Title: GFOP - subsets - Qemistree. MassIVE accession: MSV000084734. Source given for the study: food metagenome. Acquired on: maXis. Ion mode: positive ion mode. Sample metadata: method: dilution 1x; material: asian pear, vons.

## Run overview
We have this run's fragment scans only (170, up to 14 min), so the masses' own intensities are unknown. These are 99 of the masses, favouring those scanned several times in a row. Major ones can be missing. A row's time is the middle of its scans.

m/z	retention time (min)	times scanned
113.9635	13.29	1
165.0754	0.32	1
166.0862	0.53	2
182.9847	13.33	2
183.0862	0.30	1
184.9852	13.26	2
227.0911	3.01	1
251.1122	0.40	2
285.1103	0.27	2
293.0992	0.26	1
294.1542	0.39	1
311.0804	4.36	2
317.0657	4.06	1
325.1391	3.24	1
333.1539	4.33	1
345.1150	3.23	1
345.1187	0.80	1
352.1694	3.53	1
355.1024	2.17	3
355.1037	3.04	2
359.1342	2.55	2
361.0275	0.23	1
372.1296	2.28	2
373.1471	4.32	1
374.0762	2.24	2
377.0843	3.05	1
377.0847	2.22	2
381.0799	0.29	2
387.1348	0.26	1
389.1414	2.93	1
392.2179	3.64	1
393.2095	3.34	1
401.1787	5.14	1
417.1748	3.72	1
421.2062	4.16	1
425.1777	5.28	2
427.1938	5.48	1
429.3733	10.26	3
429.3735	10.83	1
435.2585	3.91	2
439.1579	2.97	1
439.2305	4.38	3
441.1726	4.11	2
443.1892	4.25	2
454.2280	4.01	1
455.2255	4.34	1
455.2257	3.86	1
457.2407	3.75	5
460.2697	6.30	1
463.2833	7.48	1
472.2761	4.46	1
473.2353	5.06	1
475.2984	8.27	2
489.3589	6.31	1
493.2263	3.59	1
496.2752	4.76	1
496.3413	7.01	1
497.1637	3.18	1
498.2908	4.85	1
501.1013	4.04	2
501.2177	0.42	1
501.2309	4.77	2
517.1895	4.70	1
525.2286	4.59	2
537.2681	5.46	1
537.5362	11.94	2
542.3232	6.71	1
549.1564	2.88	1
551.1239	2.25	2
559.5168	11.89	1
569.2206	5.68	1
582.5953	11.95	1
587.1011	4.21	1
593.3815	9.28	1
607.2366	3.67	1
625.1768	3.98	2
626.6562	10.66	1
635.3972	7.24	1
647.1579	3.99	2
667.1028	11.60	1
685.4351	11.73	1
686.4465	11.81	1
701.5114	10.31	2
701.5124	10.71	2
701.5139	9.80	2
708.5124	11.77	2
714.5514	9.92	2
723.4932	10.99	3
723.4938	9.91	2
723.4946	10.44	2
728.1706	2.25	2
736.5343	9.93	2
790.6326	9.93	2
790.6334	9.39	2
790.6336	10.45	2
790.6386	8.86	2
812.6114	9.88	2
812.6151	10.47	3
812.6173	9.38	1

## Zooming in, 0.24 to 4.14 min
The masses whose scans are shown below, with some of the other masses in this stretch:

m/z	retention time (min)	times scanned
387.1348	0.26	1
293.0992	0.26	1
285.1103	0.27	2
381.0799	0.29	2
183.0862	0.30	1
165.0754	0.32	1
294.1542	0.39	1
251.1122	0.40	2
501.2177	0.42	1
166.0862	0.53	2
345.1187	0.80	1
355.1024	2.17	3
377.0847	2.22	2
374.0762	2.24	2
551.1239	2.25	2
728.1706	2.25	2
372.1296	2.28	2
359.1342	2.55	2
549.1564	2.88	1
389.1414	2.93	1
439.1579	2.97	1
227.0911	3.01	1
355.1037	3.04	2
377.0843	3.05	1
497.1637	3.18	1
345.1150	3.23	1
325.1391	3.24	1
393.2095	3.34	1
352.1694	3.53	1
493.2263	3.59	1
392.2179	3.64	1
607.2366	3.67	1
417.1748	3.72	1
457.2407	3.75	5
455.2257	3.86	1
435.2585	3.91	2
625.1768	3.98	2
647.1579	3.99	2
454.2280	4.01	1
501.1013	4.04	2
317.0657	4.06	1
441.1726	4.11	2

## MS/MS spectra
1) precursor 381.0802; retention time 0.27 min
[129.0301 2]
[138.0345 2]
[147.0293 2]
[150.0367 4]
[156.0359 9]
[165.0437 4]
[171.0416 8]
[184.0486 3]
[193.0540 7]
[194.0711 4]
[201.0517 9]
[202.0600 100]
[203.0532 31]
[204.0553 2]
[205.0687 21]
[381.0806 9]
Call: Composition C15H18NaO10+; not identified further. This scan alone may not settle the call.
Fragment ions: m/z 381.0806 precursor; m/z 202.0600 C10H11NaO3+•; m/z 201.0517 C10H10NaO3+; m/z 171.0416 C9H8NaO2+

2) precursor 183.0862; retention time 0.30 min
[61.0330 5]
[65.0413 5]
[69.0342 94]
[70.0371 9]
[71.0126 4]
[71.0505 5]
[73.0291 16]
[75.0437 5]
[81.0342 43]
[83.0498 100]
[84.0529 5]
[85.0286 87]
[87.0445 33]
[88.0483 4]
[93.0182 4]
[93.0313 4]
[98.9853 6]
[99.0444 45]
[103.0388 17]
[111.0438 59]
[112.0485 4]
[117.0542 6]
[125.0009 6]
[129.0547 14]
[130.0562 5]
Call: Formula C6H14O6, ion [M+H]+. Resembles Mannitol (OCC(O)C(O)C(O)C(O)CO) but not peak for peak; possibly an isomer.
Fragment ions: m/z 129.0547 C6H9O3+ loss of 3 H2O; m/z 117.0542 C5H9O3+; m/z 111.0438 C6H7O2+; m/z 103.0388 C4H7O3+; m/z 99.0444 C5H7O2+; m/z 87.0445 C4H7O2+; m/z 85.0286 C4H5O2+; m/z 83.0498 C5H7O+; m/z 81.0342 C5H5O+; m/z 75.0437 C3H7O2+; m/z 73.0291 C3H5O2+; m/z 69.0342 C4H5O+

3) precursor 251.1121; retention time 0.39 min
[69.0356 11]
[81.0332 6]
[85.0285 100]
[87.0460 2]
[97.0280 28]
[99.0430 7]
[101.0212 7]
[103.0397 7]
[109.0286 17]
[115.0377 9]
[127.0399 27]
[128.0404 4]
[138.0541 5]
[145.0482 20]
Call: Candidate ion formulas, none certain: C10H19O7+ 0.84; C11H15N4O3+ 0.12. The first would be C10H18O7 as [M+H]+. Under C10H19O7+: fragment formulas: 145.0482 C6H9O4+, 127.0399 C6H7O3+, 115.0377 C5H7O3+, 109.0286 C6H5O2+, 103.0397 C4H7O3+, 99.0430 C5H7O2+, 97.0280 C5H5O2+, 85.0285 C4H5O2+, 81.0332 C5H5O+. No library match.

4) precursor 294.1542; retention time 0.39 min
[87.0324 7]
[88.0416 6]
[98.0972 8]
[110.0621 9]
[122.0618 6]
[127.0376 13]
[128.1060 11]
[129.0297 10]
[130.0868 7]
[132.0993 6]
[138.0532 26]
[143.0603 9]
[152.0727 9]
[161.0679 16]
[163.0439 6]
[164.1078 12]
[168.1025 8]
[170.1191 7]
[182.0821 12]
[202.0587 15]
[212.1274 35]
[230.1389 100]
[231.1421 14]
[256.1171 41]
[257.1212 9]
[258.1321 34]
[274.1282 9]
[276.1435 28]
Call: C12H24NO7+; most likely C12H23NO7 as [M+H]+. No structure assigned.
Ranked candidates for C12H23NO7 [M+H]+: 0.10 CC(C)CC(NC(C=O)C(O)C(O)C(O)CO)C(=O)O; 0.90 none of these
Fragment ions: m/z 276.1435 C12H22NO6+ loss of H2O; m/z 258.1321 C12H20NO5+ loss of 2 H2O; m/z 230.1389 C11H20NO4+ loss of CH2O2 + H2O; m/z 212.1274 C11H18NO3+; m/z 182.0821 C9H12NO3+; m/z 168.1025 C9H14NO2+; m/z 164.1078 C10H14NO+; m/z 130.0868 C6H12NO2+; m/z 128.1060 C7H14NO+; m/z 127.0376 C6H7O3+; m/z 98.0972 C6H12N+

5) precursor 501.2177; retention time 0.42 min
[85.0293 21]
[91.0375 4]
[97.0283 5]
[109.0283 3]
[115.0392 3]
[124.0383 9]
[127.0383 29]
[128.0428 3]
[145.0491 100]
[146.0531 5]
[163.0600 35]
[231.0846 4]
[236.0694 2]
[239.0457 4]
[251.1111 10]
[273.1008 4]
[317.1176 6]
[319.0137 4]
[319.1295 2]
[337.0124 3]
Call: Best ion formula, uncertain: C20H37O14+.
Fragment ions: m/z 251.1111 C10H19O7+; m/z 231.0846 C10H15O6+; m/z 163.0600 C6H11O5+; m/z 145.0491 C6H9O4+; m/z 127.0383 C6H7O3+; m/z 97.0283 C5H5O2+; m/z 85.0293 C4H5O2+

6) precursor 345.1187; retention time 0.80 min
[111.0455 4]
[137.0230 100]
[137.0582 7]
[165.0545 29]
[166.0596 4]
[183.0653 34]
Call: Composition C15H21O9+; not identified further.
Fragment ions: m/z 183.0653 C9H11O4+; m/z 165.0545 C9H9O3+; m/z 137.0582 C8H9O2+; m/z 137.0230 C7H5O3+

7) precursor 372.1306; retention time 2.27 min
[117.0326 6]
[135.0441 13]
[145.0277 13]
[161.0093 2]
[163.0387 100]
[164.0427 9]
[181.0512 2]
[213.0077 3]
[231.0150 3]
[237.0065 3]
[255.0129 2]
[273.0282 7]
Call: C16H22NO9+; most likely C16H18O9 as [M+NH4]+. No structure assigned.
Fragment ions: m/z 163.0387 C9H7O3+; m/z 145.0277 C9H5O2+; m/z 135.0441 C8H7O2+; m/z 117.0326 C8H5O+

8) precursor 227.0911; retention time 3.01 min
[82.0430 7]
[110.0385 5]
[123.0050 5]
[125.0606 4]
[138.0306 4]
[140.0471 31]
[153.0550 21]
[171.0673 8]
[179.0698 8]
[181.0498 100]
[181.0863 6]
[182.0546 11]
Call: C11H15O5+; most likely C11H14O5 as [M+H]+. No structure assigned. Likely class: Organooxygen compounds.
Ranked candidates for C11H14O5 [M+H]+: 0.49 COc1cc(C(=O)CCO)cc(OC)c1O; 0.04 3-hydroxy-1-(3-hydroxy-4,5-dimethoxyphenyl)propan-1-one, COc1cc(C(=O)CCO)cc(O)c1OC; 0.47 none of these
Fragment ions: m/z 181.0863 C10H13O3+ loss of CH2O2; m/z 181.0498 C9H9O4+ loss of C2H6O; m/z 179.0698 C10H11O3+ loss of CH4O2; m/z 153.0550 C8H9O3+ loss of C3H6O2; m/z 140.0471 C7H8O3+•; m/z 125.0606 C7H9O2+

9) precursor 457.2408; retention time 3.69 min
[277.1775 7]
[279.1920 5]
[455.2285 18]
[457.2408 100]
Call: Composition C21H38NaO9+; not identified further. This scan alone may not settle the call.

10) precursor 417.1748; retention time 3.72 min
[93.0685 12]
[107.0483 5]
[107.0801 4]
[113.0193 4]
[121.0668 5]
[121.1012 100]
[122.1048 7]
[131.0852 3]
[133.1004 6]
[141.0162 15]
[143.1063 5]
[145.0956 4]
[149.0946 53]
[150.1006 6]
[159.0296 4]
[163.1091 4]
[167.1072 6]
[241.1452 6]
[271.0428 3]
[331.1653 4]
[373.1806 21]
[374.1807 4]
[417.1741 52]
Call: Composition C19H29O10+; not identified further.
Fragment ions: m/z 417.1741 precursor; m/z 167.1072 C10H15O2+; m/z 159.0296 C6H7O5+; m/z 149.0946 C10H13O+; m/z 143.1063 C8H15O2+; m/z 133.1004 C10H13+; m/z 121.1012 C9H13+; m/z 107.0483 C7H7O+; m/z 93.0685 C7H9+

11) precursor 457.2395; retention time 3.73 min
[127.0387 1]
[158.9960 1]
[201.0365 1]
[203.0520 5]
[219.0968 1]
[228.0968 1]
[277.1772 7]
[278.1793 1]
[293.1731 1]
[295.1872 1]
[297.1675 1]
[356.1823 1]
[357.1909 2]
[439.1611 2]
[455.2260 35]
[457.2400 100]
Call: C21H38NaO9+; most likely C21H38O9 as [M+Na]+. No structure assigned.

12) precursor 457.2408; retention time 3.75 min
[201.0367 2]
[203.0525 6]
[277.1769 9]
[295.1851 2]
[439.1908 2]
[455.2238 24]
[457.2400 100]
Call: C21H38NaO9+; most likely C21H38O9 as [M+Na]+. No structure assigned.

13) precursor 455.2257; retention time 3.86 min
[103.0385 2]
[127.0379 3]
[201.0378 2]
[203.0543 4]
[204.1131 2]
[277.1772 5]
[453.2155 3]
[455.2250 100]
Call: C21H36NaO9+; most likely C21H36O9 as [M+Na]+. No structure assigned.
Fragment ions: m/z 455.2250 precursor; m/z 203.0543 C8H11O6+; m/z 127.0379 C6H7O3+; m/z 103.0385 C4H7O3+

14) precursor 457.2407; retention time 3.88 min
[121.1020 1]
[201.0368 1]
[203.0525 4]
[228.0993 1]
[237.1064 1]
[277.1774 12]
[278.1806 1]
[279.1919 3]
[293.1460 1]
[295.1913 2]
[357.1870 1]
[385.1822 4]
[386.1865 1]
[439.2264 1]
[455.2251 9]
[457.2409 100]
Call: C21H38NaO9+; most likely C21H38O9 as [M+Na]+. No structure assigned.
Fragment ions: m/z 457.2409 precursor; m/z 439.2264 C21H36NaO8+ loss of H2O; m/z 357.1870 C16H30NaO7+; m/z 295.1913 C17H27O4+; m/z 279.1919 C15H28NaO3+; m/z 277.1774 C15H26NaO3+; m/z 203.0525 C6H12NaO6+; m/z 201.0368 C6H10NaO6+; m/z 121.1020 C9H13+

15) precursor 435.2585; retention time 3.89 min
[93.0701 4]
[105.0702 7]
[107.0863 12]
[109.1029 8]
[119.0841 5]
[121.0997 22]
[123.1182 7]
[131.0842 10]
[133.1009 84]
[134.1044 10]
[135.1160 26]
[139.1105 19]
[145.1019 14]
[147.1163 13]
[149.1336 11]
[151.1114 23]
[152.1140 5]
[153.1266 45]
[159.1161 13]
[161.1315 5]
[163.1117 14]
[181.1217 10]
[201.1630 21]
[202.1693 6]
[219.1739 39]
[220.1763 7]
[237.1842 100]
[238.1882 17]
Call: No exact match. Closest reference: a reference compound, CC(O)C=CC1C(C)C(OC2OC(CO)C(O)C(O)C2O)C(O)CC1(C)C ([M+H]+ 391.2326), shifted by +44.0262 (+C2H4O). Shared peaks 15, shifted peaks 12. Formula C21H38O9, [M+H]+. Treat the relationship as a lead only.
Fragment ions: m/z 237.1842 C15H25O2+; m/z 219.1739 C15H23O+; m/z 181.1217 C11H17O2+; m/z 163.1117 C11H15O+; m/z 153.1266 C10H17O+; m/z 151.1114 C10H15O+; m/z 147.1163 C11H15+; m/z 145.1019 C11H13+; m/z 139.1105 C9H15O+; m/z 135.1160 C10H15+; m/z 133.1009 C10H13+; m/z 119.0841 C9H11+; m/z 107.0863 C8H11+; m/z 105.0702 C8H9+; m/z 93.0701 C7H9+

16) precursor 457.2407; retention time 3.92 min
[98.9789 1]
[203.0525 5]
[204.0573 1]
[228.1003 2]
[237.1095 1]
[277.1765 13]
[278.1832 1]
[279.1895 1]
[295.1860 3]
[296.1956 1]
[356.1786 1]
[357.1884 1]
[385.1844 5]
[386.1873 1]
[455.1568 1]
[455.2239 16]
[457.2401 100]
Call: C21H38NaO9+; most likely C21H38O9 as [M+Na]+. No structure assigned.

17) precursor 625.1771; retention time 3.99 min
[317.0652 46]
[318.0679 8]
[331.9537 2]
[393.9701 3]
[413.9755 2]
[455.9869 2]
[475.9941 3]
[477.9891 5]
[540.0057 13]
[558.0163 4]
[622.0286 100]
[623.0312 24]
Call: Composition C28H33O16+; not identified further. Some main peaks are unassigned, so the spectrum may be mixed.

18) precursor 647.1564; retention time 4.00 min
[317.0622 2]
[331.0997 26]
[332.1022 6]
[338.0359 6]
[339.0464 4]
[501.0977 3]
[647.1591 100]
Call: [M+Na]+ of C28H32O16; probably isorhamnetin-3-O-rutinoside, COc1cc(-c2oc3cc(O)cc(O)c3c(=O)c2OC2OC(COC3OC(C)C(O)C(O)C3O)C(O)C(O)C2O)ccc1O or a near isomer.
Fragment ions: m/z 647.1591 precursor; m/z 501.0977 C22H22NaO12+; m/z 339.0464 C16H12NaO7+; m/z 317.0622 C14H14NaO7+

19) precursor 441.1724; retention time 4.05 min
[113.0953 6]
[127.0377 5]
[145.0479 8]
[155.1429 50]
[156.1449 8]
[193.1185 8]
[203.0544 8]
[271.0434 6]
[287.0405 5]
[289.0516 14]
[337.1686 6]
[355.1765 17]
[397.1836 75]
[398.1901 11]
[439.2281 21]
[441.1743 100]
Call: Best ion formula, uncertain: C19H30NaO10+.
Fragment ions: m/z 441.1743 precursor; m/z 397.1836 C18H30NaO8+ loss of CO2; m/z 355.1765 C18H27O7+ loss of CH3NaO3; m/z 289.0516 C9H14NaO9+; m/z 287.0405 C11H11O9+; m/z 203.0544 C8H11O6+; m/z 193.1185 C10H18NaO2+; m/z 155.1429 C10H19O+; m/z 145.0479 C4H10NaO4+; m/z 127.0377 C6H7O3+; m/z 113.0953 C7H13O+

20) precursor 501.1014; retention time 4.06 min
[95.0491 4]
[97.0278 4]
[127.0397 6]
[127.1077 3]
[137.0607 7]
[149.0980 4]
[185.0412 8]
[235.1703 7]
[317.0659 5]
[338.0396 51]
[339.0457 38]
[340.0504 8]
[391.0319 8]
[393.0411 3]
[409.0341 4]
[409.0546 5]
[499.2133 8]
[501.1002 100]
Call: C22H22NaO12+; most likely C22H22O12 as [M+Na]+. No structure assigned. Likely class: Flavonoids.
Ranked candidates for C22H22O12 [M+Na]+: 0.22 Rhamnetin 3-galactoside, COc1cc(O)c2c(=O)c(OC3OC(CO)C(O)C(O)C3O)c(-c3ccc(O)c(O)c3)oc2c1; 0.20 Isorhamnetin-3-O-glucoside, COc1cc(-c2oc3cc(O)cc(O)c3c(=O)c2OC2OC(CO)C(O)C(O)C2O)ccc1O; 0.58 none of these
Fragment ions: m/z 501.1002 precursor; m/z 409.0341 C15H14NaO12+ loss of C7H8; m/z 393.0411 C15H14NaO11+; m/z 339.0457 C16H12NaO7+; m/z 338.0396 C16H11NaO7+•; m/z 317.0659 C16H13O7+; m/z 185.0412 C6H10NaO5+; m/z 127.0397 C6H7O3+; m/z 97.0278 C5H5O2+; m/z 95.0491 C6H7O+

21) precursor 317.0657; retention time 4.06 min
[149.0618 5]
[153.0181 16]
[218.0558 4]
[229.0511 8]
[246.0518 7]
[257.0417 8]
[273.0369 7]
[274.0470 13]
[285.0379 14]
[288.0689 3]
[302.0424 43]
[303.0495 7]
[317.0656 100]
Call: Composition C16H13O7+; not identified further. Likely class: Flavonoids.
Fragment ions: m/z 317.0656 precursor; m/z 303.0495 C15H11O7+ loss of CH2; m/z 302.0424 C15H10O7+•; m/z 285.0379 C15H9O6+ loss of CH4O; m/z 274.0470 C14H10O6+•; m/z 273.0369 C14H9O6+ loss of C2H4O; m/z 246.0518 C13H10O5+•; m/z 153.0181 C7H5O4+

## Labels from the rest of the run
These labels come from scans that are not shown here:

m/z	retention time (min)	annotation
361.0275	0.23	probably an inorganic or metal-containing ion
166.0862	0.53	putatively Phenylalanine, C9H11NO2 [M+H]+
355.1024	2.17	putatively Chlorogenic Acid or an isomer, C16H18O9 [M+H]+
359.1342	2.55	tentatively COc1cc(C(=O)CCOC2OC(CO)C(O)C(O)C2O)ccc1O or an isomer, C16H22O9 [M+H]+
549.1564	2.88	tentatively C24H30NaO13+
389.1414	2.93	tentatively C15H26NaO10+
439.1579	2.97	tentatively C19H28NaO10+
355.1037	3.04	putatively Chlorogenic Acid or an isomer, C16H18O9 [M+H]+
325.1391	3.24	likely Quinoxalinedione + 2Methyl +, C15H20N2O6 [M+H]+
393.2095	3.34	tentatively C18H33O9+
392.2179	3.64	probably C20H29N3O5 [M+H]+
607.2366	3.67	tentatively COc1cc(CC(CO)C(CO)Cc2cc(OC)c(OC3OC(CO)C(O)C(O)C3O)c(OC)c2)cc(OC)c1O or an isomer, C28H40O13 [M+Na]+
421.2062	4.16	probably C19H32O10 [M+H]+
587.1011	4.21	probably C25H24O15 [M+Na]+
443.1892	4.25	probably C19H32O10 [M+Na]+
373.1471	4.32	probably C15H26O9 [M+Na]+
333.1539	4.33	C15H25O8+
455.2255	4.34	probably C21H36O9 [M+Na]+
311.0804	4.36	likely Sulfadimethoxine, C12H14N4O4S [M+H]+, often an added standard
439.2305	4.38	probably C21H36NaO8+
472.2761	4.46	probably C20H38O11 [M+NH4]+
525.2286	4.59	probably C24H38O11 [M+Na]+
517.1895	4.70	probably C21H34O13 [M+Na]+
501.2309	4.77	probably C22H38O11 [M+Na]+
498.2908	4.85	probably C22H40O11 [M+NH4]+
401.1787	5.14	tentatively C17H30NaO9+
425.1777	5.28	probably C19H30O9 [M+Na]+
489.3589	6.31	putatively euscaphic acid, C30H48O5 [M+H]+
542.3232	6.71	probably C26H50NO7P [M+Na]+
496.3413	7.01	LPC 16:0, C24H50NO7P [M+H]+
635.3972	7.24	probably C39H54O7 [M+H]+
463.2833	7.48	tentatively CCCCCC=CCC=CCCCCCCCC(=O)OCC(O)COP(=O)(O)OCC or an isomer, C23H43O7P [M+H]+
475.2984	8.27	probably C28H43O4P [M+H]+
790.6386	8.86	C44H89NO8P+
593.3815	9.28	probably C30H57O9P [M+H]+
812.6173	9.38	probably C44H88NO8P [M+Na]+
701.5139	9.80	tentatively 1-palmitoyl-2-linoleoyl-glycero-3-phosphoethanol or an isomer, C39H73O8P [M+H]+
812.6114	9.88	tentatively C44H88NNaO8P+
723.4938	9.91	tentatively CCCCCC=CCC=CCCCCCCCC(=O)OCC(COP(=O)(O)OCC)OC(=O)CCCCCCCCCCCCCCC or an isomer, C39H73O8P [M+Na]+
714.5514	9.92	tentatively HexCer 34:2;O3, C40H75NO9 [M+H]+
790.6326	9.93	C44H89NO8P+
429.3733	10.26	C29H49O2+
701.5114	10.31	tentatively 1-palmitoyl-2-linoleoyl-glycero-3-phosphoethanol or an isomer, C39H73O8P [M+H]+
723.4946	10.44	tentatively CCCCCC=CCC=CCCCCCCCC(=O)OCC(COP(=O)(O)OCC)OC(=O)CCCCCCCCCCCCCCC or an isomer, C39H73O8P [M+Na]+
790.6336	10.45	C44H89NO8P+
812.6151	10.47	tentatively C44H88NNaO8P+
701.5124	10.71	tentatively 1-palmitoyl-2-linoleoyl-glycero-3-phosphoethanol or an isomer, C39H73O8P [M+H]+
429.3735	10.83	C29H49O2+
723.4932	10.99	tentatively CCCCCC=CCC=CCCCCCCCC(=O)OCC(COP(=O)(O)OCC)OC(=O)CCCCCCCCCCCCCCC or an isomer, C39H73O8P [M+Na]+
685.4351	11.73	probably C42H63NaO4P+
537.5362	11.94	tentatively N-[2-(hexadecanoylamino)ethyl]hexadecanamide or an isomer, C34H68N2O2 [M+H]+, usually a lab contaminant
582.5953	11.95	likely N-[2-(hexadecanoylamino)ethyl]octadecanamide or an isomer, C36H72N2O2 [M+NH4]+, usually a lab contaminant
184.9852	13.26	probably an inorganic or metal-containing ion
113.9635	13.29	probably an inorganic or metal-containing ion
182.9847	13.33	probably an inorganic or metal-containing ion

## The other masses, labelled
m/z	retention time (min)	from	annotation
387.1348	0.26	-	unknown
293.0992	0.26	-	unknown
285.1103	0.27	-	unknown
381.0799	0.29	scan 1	probably C15H18NaO10+
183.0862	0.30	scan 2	tentatively Mannitol or an isomer, C6H14O6 [M+H]+
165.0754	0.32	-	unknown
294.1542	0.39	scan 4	probably C12H23NO7 [M+H]+
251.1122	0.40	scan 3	unknown
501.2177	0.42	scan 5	tentatively C20H37O14+
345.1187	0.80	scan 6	C15H21O9+
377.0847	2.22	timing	probably [M+Na]+ of the molecule that gives 355.1024 (putatively Chlorogenic Acid or an isomer)
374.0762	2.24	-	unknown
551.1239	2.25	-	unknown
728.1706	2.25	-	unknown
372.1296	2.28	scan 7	probably C16H18O9 [M+NH4]+
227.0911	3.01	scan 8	probably C11H14O5 [M+H]+
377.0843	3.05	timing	probably [M+Na]+ of the molecule that gives 355.1037 (putatively Chlorogenic Acid or an isomer)
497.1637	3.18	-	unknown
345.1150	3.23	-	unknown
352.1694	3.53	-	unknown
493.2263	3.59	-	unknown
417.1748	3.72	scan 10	C19H29O10+
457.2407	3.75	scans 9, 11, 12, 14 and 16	probably C21H38O9 [M+Na]+
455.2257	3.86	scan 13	probably C21H36O9 [M+Na]+
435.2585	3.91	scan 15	probably C21H38O9 [M+H]+
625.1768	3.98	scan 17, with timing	probably [M+H]+ of the molecule that gives 647.1579 (likely isorhamnetin-3-O-rutinoside or an isomer)
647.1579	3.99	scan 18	likely isorhamnetin-3-O-rutinoside or an isomer, C28H32O16 [M+Na]+
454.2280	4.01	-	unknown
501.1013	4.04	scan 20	probably C22H22O12 [M+Na]+
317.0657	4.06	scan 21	C16H13O7+
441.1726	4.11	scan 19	tentatively C19H30NaO10+
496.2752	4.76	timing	probably [M+NH4]+ of the molecule that gives 501.2309 (C22H38O11)
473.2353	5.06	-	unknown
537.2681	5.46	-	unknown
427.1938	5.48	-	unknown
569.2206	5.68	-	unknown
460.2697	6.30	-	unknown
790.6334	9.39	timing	probably [M+H]+ of the molecule that gives 812.6173 (C44H88NO8P)
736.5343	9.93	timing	probably [M+Na]+ of the molecule that gives 714.5514 (tentatively HexCer 34:2;O3)
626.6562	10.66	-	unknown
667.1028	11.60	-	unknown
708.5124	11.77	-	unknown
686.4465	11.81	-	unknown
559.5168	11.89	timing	probably [M+Na]+ of the molecule that gives 537.5362 (tentatively N-[2-(hexadecanoylamino)ethyl]hexadecanamide or an isomer), usually a lab contaminant

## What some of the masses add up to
- At 2.17 min, 2 masses probably come from one molecule, putatively Chlorogenic Acid or an isomer (C16H18O9): 355.1024 [M+H]+ and 377.0847 [M+Na]+.
- At 3.04 min, 2 masses probably come from one molecule, putatively Chlorogenic Acid or an isomer (C16H18O9): 355.1037 [M+H]+ and 377.0843 [M+Na]+.
- At 3.99 min, 2 masses probably come from one molecule, likely isorhamnetin-3-O-rutinoside or an isomer (C28H32O16): 647.1579 [M+Na]+ and 625.1768 [M+H]+.
- At 4.77 min, 2 masses probably come from one molecule, C22H38O11: 501.2309 [M+Na]+ and 496.2752 [M+NH4]+.
- At 9.38 min, 2 masses probably come from one molecule, C44H88NO8P: 812.6173 [M+Na]+ and 790.6334 [M+H]+.
- At 9.92 min, 2 masses probably come from one molecule, tentatively HexCer 34:2;O3 (C40H75NO9): 714.5514 [M+H]+ and 736.5343 [M+Na]+.
- At 11.94 min, 2 masses probably come from one molecule, tentatively N-[2-(hexadecanoylamino)ethyl]hexadecanamide or an isomer (C34H68N2O2), usually a lab contaminant: 537.5362 [M+H]+ and 559.5168 [M+Na]+.